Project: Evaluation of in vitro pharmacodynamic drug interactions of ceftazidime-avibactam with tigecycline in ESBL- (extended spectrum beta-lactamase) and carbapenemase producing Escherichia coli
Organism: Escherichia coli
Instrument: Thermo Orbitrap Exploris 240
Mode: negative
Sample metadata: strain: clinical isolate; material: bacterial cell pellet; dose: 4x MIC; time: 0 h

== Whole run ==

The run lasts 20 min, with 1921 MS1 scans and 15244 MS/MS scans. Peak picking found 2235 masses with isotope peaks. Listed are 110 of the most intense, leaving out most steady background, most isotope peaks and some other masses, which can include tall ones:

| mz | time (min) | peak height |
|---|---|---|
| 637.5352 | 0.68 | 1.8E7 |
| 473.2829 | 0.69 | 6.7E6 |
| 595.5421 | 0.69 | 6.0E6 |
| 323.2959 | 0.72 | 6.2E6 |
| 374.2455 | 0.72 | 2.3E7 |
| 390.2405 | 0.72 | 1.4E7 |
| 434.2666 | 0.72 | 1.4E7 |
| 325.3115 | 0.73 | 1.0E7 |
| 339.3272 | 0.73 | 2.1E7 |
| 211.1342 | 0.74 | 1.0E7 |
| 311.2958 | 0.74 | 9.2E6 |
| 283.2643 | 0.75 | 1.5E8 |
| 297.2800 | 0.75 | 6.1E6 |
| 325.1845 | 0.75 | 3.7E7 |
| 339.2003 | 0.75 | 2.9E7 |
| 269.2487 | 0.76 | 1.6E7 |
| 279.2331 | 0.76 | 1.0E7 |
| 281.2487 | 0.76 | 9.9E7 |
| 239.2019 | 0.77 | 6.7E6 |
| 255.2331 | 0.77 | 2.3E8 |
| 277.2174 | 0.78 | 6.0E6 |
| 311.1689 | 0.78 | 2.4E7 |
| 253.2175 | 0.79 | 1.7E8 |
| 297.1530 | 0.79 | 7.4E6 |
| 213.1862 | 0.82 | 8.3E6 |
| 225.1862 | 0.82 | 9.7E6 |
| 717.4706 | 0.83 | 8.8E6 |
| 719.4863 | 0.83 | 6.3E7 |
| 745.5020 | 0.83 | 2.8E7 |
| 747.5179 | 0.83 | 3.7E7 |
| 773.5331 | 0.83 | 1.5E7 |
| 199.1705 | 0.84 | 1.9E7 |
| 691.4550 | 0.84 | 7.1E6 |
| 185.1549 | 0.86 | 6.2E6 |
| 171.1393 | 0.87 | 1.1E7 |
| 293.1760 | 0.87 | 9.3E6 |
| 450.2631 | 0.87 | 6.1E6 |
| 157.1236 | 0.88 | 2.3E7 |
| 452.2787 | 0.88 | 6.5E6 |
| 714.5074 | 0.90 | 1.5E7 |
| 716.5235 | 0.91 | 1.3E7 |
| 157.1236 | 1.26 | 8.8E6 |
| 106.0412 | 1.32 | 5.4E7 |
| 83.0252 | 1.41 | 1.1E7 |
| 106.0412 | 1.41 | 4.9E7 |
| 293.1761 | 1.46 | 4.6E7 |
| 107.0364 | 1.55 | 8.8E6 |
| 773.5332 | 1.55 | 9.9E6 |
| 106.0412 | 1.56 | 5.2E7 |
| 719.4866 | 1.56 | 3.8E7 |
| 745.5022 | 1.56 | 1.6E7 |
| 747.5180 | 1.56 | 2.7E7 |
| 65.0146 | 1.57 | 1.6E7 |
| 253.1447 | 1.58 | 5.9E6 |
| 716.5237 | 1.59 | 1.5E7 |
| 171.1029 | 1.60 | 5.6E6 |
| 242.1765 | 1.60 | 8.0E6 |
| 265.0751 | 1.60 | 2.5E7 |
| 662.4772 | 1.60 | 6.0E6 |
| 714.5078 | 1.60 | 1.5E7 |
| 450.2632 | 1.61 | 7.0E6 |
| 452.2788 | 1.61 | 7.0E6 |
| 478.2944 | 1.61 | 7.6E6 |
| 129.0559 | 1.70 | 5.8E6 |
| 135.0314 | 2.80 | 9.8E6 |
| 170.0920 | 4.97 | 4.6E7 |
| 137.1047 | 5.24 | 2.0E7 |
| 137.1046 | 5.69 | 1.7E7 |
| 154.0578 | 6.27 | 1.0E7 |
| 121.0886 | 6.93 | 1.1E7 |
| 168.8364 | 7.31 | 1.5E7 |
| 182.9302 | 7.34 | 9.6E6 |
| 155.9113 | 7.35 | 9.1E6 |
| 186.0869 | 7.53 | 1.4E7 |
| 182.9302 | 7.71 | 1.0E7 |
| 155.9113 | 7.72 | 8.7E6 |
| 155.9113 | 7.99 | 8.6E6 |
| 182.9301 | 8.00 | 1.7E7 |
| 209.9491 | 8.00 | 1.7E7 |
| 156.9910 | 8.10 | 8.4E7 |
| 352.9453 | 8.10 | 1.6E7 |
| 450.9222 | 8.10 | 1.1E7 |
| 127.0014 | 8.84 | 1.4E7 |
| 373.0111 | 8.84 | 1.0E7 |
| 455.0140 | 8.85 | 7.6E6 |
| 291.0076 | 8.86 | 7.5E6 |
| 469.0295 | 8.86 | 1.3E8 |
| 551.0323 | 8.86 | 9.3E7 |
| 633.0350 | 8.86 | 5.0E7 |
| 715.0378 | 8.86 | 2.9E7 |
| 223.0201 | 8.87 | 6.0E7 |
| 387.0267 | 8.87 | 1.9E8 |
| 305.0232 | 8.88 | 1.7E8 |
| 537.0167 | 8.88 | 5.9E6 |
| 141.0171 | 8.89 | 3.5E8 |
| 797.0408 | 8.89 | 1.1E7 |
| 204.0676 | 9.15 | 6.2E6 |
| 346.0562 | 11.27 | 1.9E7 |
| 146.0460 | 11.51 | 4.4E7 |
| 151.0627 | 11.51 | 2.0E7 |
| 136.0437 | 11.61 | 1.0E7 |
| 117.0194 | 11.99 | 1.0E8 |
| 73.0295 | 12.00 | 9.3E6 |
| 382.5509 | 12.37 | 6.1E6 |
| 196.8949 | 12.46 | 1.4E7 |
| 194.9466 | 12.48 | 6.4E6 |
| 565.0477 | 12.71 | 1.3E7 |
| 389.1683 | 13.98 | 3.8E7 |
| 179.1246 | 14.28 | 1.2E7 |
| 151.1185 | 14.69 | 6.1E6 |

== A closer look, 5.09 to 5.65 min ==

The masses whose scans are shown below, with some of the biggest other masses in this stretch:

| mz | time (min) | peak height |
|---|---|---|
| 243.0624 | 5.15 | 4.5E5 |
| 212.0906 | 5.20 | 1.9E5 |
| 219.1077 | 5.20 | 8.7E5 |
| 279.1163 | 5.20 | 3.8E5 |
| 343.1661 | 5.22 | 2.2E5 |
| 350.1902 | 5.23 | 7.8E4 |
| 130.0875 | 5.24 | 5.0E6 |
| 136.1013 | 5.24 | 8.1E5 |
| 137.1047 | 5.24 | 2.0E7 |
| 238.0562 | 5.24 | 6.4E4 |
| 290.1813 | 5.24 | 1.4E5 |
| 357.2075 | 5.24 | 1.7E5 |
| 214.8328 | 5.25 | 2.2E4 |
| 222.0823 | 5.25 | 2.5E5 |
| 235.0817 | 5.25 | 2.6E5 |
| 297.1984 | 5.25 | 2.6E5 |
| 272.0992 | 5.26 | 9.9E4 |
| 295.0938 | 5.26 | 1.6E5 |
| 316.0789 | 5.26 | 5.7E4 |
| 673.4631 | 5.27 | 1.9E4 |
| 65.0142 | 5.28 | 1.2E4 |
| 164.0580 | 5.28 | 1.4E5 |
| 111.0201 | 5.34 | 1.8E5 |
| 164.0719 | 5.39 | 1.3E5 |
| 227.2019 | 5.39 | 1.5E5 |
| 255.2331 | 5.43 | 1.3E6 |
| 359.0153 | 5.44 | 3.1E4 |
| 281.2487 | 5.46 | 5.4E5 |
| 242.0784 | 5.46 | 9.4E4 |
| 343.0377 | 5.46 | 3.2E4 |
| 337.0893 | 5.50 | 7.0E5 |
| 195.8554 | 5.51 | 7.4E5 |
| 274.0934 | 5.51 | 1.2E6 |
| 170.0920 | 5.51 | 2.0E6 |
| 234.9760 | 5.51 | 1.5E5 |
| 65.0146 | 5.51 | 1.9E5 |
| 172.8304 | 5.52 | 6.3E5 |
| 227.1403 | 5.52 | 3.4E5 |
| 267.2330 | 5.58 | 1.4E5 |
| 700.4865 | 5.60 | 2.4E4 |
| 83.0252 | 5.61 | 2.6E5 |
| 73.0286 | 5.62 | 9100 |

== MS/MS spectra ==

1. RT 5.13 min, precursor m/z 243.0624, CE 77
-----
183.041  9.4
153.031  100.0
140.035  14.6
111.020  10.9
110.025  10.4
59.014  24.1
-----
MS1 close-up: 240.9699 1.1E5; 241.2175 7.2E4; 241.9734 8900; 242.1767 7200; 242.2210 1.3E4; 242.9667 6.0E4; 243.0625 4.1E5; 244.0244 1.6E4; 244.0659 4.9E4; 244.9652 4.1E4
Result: Level 2: Pseudouridine | C9H12N2O6 | [M-H]- | O=c1[nH]cc(C2OC(CO)C(O)C2O)c(=O)[nH]1. (Nucleosides, nucleotides, and analogues / Nucleoside and nucleotide analogues).
Peaks:
  110.025 C5H4NO2-
  111.020 C4H3N2O2-
  140.035 C6H6NO3-
  153.031 C6H5N2O3- loss of C3H6O3
  183.041 C7H7N2O4- loss of C2H4O2

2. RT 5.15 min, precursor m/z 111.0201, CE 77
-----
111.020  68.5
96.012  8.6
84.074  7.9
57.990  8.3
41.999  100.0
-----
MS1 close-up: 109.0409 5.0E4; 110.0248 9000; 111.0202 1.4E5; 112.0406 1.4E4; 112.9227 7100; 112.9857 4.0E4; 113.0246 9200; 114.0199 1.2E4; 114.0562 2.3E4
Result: Composition C4H3N2O2-; not identified further. Estimated probability 1.00.
Peaks:
  41.999 CNO- loss of C3H3NO
  111.020 C4H3N2O2- (precursor)

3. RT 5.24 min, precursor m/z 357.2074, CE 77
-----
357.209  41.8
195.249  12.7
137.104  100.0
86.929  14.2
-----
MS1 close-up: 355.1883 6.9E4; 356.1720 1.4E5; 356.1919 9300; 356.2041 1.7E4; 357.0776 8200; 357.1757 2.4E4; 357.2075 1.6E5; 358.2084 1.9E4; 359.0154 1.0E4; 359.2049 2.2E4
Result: Best ion formula, uncertain: C22H29O4-. Some main peaks are unassigned, so the spectrum may be mixed.

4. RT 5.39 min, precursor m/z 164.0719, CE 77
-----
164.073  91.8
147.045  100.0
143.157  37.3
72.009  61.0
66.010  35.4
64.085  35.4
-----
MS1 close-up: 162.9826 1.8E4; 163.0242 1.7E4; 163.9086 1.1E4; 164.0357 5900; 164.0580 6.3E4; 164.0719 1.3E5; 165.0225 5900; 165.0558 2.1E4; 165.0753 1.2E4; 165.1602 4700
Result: [M-H]- of C9H11NO2; a weak lead is Phenylalanine, NC(Cc1ccccc1)C(=O)O or something close to it. Estimated probability 0.52.
Peaks:
  72.009 C2H2NO2- loss of C7H8
  147.045 C9H7O2- loss of NH3
  164.073 C9H10NO2- (precursor)
Ranked candidates for C9H11NO2 [M-H]-:
  0.48 Phenylalanine, NC(Cc1ccccc1)C(=O)O
  0.52 something else

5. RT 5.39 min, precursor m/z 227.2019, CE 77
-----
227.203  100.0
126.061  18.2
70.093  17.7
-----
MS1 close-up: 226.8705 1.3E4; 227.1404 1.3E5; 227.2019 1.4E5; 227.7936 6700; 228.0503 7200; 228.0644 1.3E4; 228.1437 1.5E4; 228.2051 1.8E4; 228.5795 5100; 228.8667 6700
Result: Best ion formula, uncertain: C14H27O2-. This scan alone may not settle the call. The spectrum may be mixed.

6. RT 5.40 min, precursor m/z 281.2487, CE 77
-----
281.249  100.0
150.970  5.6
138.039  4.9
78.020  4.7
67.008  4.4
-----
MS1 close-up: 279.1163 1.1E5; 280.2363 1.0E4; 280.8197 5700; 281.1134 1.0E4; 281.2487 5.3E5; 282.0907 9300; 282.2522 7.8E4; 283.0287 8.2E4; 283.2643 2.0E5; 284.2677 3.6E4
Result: Composition C18H33O2-; not identified further.

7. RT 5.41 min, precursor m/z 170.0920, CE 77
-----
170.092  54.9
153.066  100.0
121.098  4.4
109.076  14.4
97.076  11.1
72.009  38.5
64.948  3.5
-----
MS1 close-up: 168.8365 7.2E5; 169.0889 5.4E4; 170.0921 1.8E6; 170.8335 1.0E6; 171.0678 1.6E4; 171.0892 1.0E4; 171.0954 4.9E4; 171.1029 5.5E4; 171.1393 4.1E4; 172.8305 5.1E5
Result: Precursor loses NH3 to 153.066. No formula scored well. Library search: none.

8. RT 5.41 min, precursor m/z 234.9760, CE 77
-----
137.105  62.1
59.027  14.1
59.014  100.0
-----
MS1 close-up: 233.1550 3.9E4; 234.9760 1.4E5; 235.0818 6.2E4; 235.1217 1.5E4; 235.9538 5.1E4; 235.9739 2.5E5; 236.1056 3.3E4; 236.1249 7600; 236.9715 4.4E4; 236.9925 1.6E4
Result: Likely inorganic or metal-containing ion. This scan alone may not settle the call. Estimated probability 0.78.

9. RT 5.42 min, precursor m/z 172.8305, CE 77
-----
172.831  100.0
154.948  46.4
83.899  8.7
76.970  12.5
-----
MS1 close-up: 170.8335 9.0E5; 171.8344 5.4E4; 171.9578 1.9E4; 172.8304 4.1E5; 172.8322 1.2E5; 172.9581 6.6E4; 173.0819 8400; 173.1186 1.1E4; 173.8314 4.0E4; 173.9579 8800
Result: Likely inorganic or metal-containing ion. This scan alone may not settle the call. Estimated probability 0.78.

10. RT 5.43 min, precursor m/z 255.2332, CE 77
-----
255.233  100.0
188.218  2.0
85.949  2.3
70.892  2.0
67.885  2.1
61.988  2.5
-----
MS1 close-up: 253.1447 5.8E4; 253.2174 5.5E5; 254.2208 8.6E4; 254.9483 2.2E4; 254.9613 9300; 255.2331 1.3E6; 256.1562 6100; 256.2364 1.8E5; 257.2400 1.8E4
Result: Composition C16H31O2-; not identified further.

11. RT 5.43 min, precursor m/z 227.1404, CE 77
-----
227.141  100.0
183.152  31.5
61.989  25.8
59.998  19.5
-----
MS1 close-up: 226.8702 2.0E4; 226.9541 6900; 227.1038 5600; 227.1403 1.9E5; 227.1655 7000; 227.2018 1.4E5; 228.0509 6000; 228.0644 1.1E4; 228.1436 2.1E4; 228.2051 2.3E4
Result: Composition C11H19N2O3-; not identified further. This scan alone may not settle the call. The spectrum may be mixed.

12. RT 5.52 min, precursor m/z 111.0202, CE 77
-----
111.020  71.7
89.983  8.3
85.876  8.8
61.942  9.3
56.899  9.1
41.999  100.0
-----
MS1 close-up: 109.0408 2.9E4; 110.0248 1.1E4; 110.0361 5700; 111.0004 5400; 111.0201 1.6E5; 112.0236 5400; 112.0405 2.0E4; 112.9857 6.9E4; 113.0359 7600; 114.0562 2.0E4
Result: Composition C4H3N2O2-; not identified further. Estimated probability 1.00.
Peaks:
  41.999 CNO- loss of C3H3NO
  111.020 C4H3N2O2- (precursor)

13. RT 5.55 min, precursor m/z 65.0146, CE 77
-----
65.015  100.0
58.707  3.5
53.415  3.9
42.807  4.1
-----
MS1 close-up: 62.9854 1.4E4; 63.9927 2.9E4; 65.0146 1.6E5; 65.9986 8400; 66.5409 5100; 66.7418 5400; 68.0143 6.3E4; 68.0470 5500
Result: Best ion formula, uncertain: C3HN2-. This scan alone may not settle the call.

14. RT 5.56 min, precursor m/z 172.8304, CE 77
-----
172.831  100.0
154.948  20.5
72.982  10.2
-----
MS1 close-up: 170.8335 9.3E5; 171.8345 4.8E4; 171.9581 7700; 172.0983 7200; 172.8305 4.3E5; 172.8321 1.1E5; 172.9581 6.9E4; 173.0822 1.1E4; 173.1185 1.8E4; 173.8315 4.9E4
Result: Likely inorganic or metal-containing ion. This scan alone may not settle the call. Estimated probability 0.78.

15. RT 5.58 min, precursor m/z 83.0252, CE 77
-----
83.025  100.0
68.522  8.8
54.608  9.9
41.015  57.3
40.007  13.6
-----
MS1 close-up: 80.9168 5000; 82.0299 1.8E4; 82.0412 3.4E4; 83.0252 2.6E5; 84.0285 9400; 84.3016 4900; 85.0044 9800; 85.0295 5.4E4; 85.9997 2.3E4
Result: Likely formula C3H4N2O ([M-H]-, ion C3H3N2O-). Estimated probability 0.98.
Ranked candidates for C3H4N2O [M-H]-:
  0.45 N-cyanoacetamide, CC(=O)NC#N
  0.55 something else

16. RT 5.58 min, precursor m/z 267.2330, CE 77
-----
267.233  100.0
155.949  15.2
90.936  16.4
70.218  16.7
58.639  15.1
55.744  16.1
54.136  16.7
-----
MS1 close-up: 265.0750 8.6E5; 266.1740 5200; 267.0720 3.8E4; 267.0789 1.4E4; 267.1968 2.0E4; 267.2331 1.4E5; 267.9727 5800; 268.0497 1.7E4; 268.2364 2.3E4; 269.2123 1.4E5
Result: Composition C17H31O2-; not identified further. This scan alone may not settle the call.

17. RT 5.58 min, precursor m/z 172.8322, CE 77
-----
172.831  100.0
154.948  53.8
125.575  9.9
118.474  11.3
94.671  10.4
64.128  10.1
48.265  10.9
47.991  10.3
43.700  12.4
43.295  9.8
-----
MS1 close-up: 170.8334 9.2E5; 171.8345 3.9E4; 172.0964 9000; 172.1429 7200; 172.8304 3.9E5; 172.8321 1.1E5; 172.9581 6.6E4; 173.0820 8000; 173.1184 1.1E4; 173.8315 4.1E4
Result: Likely inorganic or metal-containing ion. This scan alone may not settle the call. Estimated probability 0.78.

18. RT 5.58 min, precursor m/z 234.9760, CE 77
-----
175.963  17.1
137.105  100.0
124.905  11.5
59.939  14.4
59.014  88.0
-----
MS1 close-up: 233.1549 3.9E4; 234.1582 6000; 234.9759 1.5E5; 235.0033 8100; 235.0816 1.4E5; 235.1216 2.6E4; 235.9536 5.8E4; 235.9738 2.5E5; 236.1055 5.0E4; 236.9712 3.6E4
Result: Likely inorganic or metal-containing ion. This scan alone may not settle the call. Estimated probability 0.78. The spectrum may be mixed.

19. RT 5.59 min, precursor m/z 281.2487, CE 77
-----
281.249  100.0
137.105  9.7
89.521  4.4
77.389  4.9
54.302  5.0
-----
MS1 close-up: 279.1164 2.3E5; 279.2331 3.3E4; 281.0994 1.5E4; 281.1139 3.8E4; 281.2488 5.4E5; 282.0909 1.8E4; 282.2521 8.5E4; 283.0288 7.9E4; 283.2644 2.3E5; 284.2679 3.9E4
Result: Composition C18H33O2-; not identified further. This scan alone may not settle the call.

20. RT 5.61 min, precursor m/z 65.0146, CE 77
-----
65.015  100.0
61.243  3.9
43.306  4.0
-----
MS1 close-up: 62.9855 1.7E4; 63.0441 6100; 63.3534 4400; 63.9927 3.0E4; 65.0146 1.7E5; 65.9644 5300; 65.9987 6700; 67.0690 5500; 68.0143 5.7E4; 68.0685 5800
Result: Composition C3HN2-; not identified further. This scan alone may not settle the call.

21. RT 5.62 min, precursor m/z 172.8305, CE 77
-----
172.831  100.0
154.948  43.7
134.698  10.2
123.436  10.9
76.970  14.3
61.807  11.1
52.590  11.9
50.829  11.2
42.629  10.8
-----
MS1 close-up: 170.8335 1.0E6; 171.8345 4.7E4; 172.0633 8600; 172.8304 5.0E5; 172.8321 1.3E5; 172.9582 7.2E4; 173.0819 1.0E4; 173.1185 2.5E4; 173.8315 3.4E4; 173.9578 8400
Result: Likely inorganic or metal-containing ion. This scan alone may not settle the call. Estimated probability 0.78.

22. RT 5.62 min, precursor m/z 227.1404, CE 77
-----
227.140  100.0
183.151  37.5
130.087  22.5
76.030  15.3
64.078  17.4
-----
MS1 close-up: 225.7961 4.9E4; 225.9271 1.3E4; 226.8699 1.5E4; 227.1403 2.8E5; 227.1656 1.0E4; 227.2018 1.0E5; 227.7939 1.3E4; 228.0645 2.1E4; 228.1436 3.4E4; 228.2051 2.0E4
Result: [M-H]- of C11H20N2O3; a weak lead is Pro-ile, CCC(C)C(NC(=O)C1CCCN1)C(=O)O or something close to it. Estimated probability 0.60. Likely class: Carboxylic acids and derivatives.
Peaks:
  130.087 C6H12NO2- loss of C5H7NO
  183.151 C10H19N2O- loss of CO2
  227.140 C11H19N2O3- (precursor)

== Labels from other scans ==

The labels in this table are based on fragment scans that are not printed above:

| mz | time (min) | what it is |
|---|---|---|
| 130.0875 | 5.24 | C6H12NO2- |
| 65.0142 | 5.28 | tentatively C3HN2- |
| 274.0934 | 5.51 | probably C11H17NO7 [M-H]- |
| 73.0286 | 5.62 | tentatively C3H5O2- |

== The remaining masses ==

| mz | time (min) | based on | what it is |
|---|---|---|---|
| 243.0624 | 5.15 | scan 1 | putatively Pseudouridine, C9H12N2O6 [M-H]- |
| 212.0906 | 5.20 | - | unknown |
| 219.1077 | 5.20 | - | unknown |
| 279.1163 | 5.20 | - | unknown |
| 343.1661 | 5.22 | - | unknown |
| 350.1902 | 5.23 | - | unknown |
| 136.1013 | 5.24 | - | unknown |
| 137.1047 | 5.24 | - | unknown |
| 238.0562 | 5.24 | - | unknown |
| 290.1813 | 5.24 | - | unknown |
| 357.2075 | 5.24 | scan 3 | tentatively C22H29O4- (the spectrum may be mixed) |
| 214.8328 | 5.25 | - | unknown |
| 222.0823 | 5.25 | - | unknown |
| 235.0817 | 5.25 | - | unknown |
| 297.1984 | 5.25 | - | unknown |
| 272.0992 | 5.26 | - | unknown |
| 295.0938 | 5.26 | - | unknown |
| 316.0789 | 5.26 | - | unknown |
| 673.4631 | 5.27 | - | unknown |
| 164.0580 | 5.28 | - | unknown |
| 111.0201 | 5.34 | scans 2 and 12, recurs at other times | C4H3N2O2- (perhaps background, or a peak's tail) |
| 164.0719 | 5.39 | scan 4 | tentatively Phenylalanine or an isomer, C9H11NO2 [M-H]- |
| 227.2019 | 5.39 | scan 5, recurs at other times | tentatively C14H27O2- (the spectrum may be mixed) (perhaps background, or a peak's tail) |
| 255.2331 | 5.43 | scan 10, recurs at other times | probably C16H31O2- (perhaps background, or a peak's tail) |
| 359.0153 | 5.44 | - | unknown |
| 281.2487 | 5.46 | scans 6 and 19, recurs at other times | probably C18H33O2- (perhaps background, or a peak's tail) |
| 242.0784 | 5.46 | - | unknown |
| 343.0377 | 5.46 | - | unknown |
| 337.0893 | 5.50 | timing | probably [M+NO3]- of the molecule that gives 274.0934 (C11H17NO7) |
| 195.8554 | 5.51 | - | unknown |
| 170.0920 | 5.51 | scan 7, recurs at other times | unknown (perhaps background, or a peak's tail) |
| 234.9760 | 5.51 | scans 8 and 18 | probably an inorganic or metal-containing ion |
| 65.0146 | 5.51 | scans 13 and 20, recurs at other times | tentatively C3HN2- (perhaps background, or a peak's tail) |
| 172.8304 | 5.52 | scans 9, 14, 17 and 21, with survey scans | probably an isotope peak of 170.8334 |
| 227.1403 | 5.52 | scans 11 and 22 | tentatively Pro-ile or an isomer, C11H20N2O3 [M-H]- |
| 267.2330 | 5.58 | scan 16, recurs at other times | probably C17H31O2- (perhaps background, or a peak's tail) |
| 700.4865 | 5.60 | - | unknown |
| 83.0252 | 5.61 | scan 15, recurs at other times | probably C3H4N2O [M-H]- (perhaps background, or a peak's tail) |

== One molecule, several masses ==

- At 5.51 min, 2 masses probably come from one molecule, C11H17NO7: 274.0934 [M-H]- and 337.0893 [M+NO3]-.